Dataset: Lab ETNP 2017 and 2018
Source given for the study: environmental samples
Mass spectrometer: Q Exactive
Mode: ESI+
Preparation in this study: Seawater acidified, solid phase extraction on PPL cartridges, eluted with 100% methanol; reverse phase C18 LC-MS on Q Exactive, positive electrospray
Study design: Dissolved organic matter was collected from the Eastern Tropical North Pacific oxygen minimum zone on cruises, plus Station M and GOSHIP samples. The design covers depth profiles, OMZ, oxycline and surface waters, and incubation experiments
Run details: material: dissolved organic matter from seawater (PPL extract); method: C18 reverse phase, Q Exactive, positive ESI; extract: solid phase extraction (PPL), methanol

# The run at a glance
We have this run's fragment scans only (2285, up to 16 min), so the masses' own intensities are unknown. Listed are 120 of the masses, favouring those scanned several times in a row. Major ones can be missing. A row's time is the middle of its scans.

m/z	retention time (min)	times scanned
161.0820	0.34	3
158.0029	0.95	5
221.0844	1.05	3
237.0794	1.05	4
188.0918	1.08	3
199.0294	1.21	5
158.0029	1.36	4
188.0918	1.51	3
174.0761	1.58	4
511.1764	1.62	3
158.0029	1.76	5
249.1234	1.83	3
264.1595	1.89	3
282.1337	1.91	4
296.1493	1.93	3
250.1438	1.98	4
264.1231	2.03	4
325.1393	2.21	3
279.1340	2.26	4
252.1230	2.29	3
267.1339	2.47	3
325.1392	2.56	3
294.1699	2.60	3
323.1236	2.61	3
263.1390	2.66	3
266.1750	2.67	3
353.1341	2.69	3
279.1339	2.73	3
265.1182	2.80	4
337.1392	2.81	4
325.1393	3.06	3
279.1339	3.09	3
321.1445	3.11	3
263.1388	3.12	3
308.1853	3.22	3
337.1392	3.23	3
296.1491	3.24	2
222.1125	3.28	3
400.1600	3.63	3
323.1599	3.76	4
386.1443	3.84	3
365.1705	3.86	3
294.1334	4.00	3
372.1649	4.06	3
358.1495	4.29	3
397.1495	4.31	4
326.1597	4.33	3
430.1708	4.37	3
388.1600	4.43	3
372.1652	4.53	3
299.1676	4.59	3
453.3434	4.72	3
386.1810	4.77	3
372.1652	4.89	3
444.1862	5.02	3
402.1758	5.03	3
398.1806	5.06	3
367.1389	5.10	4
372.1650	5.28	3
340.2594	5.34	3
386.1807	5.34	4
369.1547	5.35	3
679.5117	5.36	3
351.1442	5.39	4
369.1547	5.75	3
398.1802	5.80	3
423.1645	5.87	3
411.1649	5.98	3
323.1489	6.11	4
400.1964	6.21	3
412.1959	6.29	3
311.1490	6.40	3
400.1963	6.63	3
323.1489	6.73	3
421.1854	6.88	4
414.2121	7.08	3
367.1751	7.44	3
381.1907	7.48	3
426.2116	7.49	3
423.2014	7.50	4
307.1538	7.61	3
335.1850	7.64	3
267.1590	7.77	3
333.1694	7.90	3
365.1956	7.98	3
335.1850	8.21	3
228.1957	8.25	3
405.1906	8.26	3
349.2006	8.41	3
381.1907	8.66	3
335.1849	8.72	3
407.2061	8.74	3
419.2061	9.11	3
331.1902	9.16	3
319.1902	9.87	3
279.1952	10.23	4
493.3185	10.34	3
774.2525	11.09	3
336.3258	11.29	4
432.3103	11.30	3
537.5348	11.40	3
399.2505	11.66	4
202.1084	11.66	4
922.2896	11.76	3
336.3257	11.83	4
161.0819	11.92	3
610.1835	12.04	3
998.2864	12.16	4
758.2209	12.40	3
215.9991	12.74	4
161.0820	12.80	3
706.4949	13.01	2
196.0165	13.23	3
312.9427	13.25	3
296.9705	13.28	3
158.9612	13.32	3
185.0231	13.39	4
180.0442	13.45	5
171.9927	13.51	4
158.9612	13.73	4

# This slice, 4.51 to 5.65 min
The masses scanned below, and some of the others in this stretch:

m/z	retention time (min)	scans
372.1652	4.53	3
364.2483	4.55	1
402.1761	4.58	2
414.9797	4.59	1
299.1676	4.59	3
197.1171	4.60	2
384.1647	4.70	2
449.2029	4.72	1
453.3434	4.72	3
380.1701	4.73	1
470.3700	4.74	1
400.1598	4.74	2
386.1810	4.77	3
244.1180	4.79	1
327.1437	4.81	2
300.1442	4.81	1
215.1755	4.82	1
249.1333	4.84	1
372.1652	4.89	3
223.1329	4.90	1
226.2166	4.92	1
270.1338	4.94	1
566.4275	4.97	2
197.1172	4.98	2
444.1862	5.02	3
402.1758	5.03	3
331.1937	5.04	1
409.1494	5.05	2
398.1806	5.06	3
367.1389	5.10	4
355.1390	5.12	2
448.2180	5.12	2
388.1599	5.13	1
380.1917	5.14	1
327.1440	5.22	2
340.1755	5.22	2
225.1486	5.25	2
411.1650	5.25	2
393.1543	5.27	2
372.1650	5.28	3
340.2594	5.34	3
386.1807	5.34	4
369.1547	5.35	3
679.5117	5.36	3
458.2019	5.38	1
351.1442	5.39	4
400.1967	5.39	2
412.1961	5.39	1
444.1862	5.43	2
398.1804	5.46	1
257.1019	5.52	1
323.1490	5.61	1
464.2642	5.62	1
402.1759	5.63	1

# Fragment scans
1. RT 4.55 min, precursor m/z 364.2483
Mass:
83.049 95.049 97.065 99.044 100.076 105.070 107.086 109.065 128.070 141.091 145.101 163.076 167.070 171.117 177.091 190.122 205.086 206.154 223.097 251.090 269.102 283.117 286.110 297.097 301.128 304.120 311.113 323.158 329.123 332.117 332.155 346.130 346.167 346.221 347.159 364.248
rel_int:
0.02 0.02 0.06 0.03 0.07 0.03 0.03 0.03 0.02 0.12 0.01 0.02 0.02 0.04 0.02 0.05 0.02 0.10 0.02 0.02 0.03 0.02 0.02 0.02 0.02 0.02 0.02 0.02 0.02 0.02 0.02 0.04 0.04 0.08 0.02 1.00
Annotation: Ion C21H34NO4+, likely [M+H]+ of C21H33NO4; structure open. Confidence 0.72.

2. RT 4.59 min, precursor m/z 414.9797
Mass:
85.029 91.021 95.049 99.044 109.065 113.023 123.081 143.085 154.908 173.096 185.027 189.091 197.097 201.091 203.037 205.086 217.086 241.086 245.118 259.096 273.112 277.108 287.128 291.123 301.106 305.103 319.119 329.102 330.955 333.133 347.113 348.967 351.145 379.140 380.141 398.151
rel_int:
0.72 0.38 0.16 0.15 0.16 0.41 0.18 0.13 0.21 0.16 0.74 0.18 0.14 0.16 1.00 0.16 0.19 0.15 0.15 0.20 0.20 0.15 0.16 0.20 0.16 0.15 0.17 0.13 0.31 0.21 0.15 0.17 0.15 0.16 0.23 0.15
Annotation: Small ions: 123.081 C8H11O+, 113.023 C5H5O3+, 109.065 C7H9O+, 95.049 C6H7O+, 85.029 C4H5O2+. No confident formula. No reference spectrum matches.

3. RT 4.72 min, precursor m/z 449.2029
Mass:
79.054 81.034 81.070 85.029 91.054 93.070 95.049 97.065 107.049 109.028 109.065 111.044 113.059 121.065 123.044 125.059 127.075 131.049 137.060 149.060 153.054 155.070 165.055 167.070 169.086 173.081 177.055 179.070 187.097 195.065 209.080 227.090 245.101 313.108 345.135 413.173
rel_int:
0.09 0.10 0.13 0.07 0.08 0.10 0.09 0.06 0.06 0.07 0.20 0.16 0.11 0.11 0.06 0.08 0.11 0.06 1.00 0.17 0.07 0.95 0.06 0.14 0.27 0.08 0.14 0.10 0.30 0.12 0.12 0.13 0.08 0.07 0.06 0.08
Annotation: Ion C20H33O11+, likely [M+H]+ of C20H32O11; structure open. Confidence 0.75.

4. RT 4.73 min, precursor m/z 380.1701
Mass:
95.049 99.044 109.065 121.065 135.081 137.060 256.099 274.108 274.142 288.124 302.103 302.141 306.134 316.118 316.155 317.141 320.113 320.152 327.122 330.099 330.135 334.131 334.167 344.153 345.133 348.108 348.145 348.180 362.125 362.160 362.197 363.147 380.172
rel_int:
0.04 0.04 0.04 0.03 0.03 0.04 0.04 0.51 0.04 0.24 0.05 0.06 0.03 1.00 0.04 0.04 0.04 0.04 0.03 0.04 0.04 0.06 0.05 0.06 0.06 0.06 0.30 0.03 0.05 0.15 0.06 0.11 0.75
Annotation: Ion formula C19H26NO7+; adduct and structure open. Confidence 0.99.

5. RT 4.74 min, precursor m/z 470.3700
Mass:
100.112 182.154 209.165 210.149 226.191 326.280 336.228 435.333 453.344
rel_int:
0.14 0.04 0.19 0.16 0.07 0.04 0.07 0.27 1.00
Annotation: Precursor loses NH3 to 453.344, H2O + NH3 to 435.333. [M+NH4]+ of C24H44N4O4; best candidate, uncertain: O=C1CCCCC(=O)NCCCCCCNC(=O)CCCCC(=O)NCCCCCCN1. Confidence 0.68. Likely class: Lactams.
Chance of each structure for C24H44N4O4 [M+NH4]+: O=C1CCCCC(=O)NCCCCCCNC(=O)CCCCC(=O)NCCCCCCN1, p=0.68; none of these, p=0.32

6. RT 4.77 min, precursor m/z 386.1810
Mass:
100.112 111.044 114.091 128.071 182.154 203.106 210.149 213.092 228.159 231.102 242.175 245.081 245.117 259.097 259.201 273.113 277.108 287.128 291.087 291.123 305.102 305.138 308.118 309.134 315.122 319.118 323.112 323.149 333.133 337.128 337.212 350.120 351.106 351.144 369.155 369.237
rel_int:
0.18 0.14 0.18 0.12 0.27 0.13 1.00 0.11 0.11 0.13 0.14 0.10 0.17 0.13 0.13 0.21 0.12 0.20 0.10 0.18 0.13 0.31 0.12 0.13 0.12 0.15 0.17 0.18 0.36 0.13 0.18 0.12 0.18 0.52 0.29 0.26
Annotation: Ion formula C18H28NO8+; adduct and structure open. Confidence 1.00.

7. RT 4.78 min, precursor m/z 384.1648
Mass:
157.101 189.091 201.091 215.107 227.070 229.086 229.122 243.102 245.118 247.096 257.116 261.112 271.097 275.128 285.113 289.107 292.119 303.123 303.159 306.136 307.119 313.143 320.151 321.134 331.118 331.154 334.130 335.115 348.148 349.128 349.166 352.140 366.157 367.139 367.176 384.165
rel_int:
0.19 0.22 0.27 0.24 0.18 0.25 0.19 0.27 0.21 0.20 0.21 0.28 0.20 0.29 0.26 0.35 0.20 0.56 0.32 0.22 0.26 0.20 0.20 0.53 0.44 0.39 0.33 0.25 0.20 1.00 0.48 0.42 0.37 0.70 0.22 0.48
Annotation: Ion formula C18H26NO8+; adduct and structure open. Confidence 1.00.

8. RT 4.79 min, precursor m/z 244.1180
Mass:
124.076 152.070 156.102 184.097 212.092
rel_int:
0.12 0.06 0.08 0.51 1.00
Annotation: Ion formula C11H18NO5+; adduct and structure open. Confidence 1.00. Likely class: Carboxylic acids and derivatives.

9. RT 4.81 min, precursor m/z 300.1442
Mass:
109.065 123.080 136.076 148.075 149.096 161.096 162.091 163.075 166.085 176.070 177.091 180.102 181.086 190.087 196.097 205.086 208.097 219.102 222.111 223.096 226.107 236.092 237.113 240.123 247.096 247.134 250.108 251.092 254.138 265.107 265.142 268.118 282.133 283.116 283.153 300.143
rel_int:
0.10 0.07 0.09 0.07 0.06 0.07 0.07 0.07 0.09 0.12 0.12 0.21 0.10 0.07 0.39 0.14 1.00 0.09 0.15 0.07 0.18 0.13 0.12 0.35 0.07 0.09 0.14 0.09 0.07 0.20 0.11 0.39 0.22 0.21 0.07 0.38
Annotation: Ion formula C14H22NO6+; adduct and structure open. Confidence 1.00.

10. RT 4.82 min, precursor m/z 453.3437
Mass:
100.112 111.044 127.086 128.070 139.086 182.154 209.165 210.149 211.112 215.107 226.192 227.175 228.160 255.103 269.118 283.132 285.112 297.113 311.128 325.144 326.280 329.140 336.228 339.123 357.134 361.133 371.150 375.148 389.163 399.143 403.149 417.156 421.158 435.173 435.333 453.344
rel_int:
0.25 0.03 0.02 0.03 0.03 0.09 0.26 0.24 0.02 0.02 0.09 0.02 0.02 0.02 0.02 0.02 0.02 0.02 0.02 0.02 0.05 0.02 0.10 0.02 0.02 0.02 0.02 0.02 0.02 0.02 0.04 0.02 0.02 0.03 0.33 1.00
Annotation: Elutes with scan 5, and the two masses fit one molecule, C24H44N4O4, as [M+NH4]+ there and [M+H]+ here. So this ion is probably C24H45N4O4+.

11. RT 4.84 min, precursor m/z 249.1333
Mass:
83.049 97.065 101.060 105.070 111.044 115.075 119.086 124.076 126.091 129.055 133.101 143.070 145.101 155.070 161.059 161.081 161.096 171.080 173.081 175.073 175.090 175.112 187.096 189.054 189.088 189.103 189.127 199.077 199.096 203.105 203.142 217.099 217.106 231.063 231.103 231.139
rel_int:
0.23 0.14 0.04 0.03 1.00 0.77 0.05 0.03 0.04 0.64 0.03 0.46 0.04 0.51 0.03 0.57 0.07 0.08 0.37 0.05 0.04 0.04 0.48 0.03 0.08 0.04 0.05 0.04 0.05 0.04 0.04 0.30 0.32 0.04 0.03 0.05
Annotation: Ion C11H21O6+, likely [M+H]+ of C11H20O6; structure open. Confidence 0.97.
Chance of each structure for C11H20O6 [M+H]+: 6-O-[2-(2-hydroxyethoxy)ethyl] 1-O-methyl hexanedioate, COC(=O)CCCCC(=O)OCCOCCO (in silico), p=0.13; O=C(O)CCCCCC(=O)OCCOCCO (in silico), p=0.04; none of these, p=0.83

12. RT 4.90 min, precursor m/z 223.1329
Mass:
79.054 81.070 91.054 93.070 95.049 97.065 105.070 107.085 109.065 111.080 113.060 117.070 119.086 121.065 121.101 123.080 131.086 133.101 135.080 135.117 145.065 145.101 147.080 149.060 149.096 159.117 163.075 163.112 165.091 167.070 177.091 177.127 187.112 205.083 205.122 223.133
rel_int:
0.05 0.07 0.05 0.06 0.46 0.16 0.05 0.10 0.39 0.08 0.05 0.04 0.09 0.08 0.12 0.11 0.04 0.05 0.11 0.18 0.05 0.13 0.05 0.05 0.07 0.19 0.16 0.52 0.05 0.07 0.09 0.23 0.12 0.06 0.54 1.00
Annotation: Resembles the [M+H-H2O]+ spectrum of 2-(6-hydroxy-6-methyloctyl)-2H-furan-5-one (CCC(C)(O)CCCCCC1C=CC(=O)O1, m/z 209.1536); the precursor differs by +O -H2. That gives C13H19O3+. The formula is firmer than the structure.

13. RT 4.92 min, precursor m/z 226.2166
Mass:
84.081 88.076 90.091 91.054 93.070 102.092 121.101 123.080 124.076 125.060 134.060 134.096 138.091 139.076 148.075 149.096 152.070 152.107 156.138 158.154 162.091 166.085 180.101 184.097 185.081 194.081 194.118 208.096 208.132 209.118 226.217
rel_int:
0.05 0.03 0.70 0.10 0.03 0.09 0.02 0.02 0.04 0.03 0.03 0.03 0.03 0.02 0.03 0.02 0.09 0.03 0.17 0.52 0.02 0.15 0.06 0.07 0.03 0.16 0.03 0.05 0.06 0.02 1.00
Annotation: Ion formula C14H28NO+; adduct and structure open. Confidence 0.93.

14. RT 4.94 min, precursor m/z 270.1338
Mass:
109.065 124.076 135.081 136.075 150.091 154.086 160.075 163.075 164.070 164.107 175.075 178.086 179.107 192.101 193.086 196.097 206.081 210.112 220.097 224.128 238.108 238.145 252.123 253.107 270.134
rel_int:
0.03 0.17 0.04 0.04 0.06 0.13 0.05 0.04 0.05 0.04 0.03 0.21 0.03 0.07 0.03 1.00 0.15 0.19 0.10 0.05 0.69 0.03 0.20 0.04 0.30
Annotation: Ion formula C13H20NO5+; adduct and structure open. Confidence 1.00.

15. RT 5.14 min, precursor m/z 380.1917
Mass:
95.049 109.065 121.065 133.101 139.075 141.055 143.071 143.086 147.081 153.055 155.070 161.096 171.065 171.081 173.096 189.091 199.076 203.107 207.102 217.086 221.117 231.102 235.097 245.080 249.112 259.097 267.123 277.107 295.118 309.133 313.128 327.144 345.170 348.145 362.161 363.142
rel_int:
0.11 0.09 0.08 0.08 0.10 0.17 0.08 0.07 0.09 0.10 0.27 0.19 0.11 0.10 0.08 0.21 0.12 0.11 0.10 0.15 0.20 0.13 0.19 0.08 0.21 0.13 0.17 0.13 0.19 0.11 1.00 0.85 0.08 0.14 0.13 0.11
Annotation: Ion C16H30NO9+, likely [M+NH4]+ of C16H26O9; structure open. Confidence 0.97.

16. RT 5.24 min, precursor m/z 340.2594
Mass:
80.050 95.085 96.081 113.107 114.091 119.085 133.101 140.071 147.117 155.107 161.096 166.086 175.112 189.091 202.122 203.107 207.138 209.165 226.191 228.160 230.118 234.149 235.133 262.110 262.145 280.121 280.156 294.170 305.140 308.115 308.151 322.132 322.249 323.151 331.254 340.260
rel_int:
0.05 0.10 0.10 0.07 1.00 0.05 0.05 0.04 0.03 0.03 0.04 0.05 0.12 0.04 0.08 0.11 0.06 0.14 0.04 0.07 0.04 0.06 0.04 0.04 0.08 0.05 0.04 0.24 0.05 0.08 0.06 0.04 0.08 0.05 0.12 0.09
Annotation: Ion C18H34N3O3+, likely [M+H]+ of C18H33N3O3; structure open. A better scan would help confirm this. Confidence 0.83.
Chance of each structure for C18H33N3O3 [M+H]+: O=C1CCCCCNC(=O)CCCCCNC(=O)CCCCCN1, p=0.20; none of these, p=0.80

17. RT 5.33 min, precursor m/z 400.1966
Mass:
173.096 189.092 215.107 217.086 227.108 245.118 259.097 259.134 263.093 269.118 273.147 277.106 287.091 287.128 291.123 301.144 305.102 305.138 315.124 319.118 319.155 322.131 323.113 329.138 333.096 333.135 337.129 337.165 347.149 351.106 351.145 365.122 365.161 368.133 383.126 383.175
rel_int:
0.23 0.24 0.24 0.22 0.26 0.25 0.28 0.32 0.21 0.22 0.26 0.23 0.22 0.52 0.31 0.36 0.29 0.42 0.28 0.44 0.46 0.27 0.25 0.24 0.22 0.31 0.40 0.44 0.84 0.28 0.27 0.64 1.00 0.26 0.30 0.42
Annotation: Precursor loses H2O + NH3 to 365.161. Ion C19H30NO8+, likely [M+NH4]+ of C19H26O8; structure open. Confidence 0.95.

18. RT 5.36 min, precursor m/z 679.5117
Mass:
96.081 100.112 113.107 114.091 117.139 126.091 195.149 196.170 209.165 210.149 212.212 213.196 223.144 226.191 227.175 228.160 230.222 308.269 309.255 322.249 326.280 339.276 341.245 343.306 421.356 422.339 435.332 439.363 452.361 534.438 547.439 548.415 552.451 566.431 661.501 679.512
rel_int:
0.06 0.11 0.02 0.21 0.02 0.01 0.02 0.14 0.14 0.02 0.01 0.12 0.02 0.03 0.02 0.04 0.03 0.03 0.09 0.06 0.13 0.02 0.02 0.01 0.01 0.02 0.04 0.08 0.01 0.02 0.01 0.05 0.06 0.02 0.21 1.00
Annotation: Elutes with scan 16, and together they fit one molecule, C18H33N3O3, as [M+H]+ there and [2M+H]+ here. That would make the ion C36H67N6O6+.

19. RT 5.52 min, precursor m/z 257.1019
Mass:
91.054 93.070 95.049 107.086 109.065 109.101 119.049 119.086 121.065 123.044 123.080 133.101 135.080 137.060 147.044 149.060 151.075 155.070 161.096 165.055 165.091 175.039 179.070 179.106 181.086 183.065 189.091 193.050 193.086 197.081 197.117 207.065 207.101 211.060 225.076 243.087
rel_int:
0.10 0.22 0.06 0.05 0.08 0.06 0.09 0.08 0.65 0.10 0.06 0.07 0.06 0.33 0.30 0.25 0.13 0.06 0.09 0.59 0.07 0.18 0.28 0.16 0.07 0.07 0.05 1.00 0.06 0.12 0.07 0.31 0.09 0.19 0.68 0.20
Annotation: Ion C12H17O6+, likely [M+H]+ of C12H16O6; structure open. Confidence 0.99.

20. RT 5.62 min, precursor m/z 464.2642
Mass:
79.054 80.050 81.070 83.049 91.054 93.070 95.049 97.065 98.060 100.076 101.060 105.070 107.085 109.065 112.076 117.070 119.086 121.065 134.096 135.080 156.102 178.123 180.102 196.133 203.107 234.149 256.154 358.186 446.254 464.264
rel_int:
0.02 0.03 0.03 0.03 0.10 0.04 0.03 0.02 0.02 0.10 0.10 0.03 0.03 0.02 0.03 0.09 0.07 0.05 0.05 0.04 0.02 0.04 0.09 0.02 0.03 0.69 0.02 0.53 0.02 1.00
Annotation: Ion formula C25H38NO7+; adduct and structure open. Confidence 0.93.

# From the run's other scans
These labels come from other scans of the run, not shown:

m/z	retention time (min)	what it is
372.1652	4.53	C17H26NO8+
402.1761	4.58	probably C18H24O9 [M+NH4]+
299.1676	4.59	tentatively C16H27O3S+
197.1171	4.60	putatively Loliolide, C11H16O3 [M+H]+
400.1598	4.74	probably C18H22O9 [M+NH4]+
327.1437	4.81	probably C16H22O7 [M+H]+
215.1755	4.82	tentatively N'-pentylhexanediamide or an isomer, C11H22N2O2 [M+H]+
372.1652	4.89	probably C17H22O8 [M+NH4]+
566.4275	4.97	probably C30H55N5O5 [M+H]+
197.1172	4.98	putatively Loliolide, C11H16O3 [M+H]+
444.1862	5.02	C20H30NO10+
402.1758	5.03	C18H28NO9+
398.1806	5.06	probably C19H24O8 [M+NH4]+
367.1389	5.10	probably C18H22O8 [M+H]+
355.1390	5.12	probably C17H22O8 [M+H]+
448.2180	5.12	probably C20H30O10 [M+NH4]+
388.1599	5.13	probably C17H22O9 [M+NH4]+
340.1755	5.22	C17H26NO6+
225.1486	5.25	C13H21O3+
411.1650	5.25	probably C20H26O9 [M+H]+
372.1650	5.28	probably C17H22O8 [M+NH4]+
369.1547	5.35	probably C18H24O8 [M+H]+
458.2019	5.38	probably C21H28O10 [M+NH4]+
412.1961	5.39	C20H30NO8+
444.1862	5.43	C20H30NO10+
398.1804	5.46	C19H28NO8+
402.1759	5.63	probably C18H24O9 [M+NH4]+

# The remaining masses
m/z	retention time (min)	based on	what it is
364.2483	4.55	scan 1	probably C21H33NO4 [M+H]+
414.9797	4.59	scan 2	no label
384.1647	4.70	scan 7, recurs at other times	C18H26NO8+ (perhaps background, or a peak's tail)
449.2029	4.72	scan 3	probably C20H32O11 [M+H]+
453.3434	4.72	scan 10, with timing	probably [M+H]+ of the molecule that gives 470.3700 (tentatively O=C1CCCCC(=O)NCCCCCCNC(=O)CCCCC(=O)NCCCCCCN1), usually a lab contaminant
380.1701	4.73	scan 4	C19H26NO7+
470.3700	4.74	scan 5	tentatively O=C1CCCCC(=O)NCCCCCCNC(=O)CCCCC(=O)NCCCCCCN1, C24H44N4O4 [M+NH4]+, usually a lab contaminant
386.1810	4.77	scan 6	C18H28NO8+
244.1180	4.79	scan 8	C11H18NO5+
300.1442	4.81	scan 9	C14H22NO6+
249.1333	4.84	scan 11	probably C11H20O6 [M+H]+
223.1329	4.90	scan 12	C13H19O3+
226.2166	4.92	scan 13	C14H28NO+
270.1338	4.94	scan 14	C13H20NO5+
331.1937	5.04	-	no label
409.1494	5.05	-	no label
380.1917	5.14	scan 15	probably C16H26O9 [M+NH4]+
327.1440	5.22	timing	probably [M+H-2H2O]+ of the molecule that gives 380.1917 (C16H26O9)
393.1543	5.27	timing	probably [M+H-H2O]+ of the molecule that gives 411.1650 (C20H26O9)
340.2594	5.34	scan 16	probably C18H33N3O3 [M+H]+
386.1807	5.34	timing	probably [M+NH4]+ of the molecule that gives 369.1547 (C18H24O8)
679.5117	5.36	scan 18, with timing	probably [2M+H]+ of the molecule that gives 340.2594 (C18H33N3O3)
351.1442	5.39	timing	probably [M+H-H2O]+ of the molecule that gives 369.1547 (C18H24O8)
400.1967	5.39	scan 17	probably C19H26O8 [M+NH4]+
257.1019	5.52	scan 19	probably C12H16O6 [M+H]+
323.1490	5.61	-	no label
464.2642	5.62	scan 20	C25H38NO7+

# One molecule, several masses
- At 4.74 min, 2 masses probably come from one molecule, tentatively O=C1CCCCC(=O)NCCCCCCNC(=O)CCCCC(=O)NCCCCCCN1 (C24H44N4O4), usually a lab contaminant: 470.3700 [M+NH4]+ and 453.3434 [M+H]+.
- At 5.14 min, 2 masses probably come from one molecule, C16H26O9: 380.1917 [M+NH4]+ and 327.1440 [M+H-2H2O]+.
- At 5.25 min, 2 masses probably come from one molecule, C20H26O9: 411.1650 [M+H]+ and 393.1543 [M+H-H2O]+.
- At 5.34 min, 2 masses probably come from one molecule, C18H33N3O3: 340.2594 [M+H]+ and 679.5117 [2M+H]+.
- At 5.35 min, 3 masses probably come from one molecule, C18H24O8: 369.1547 [M+H]+, 386.1807 [M+NH4]+ and 351.1442 [M+H-H2O]+.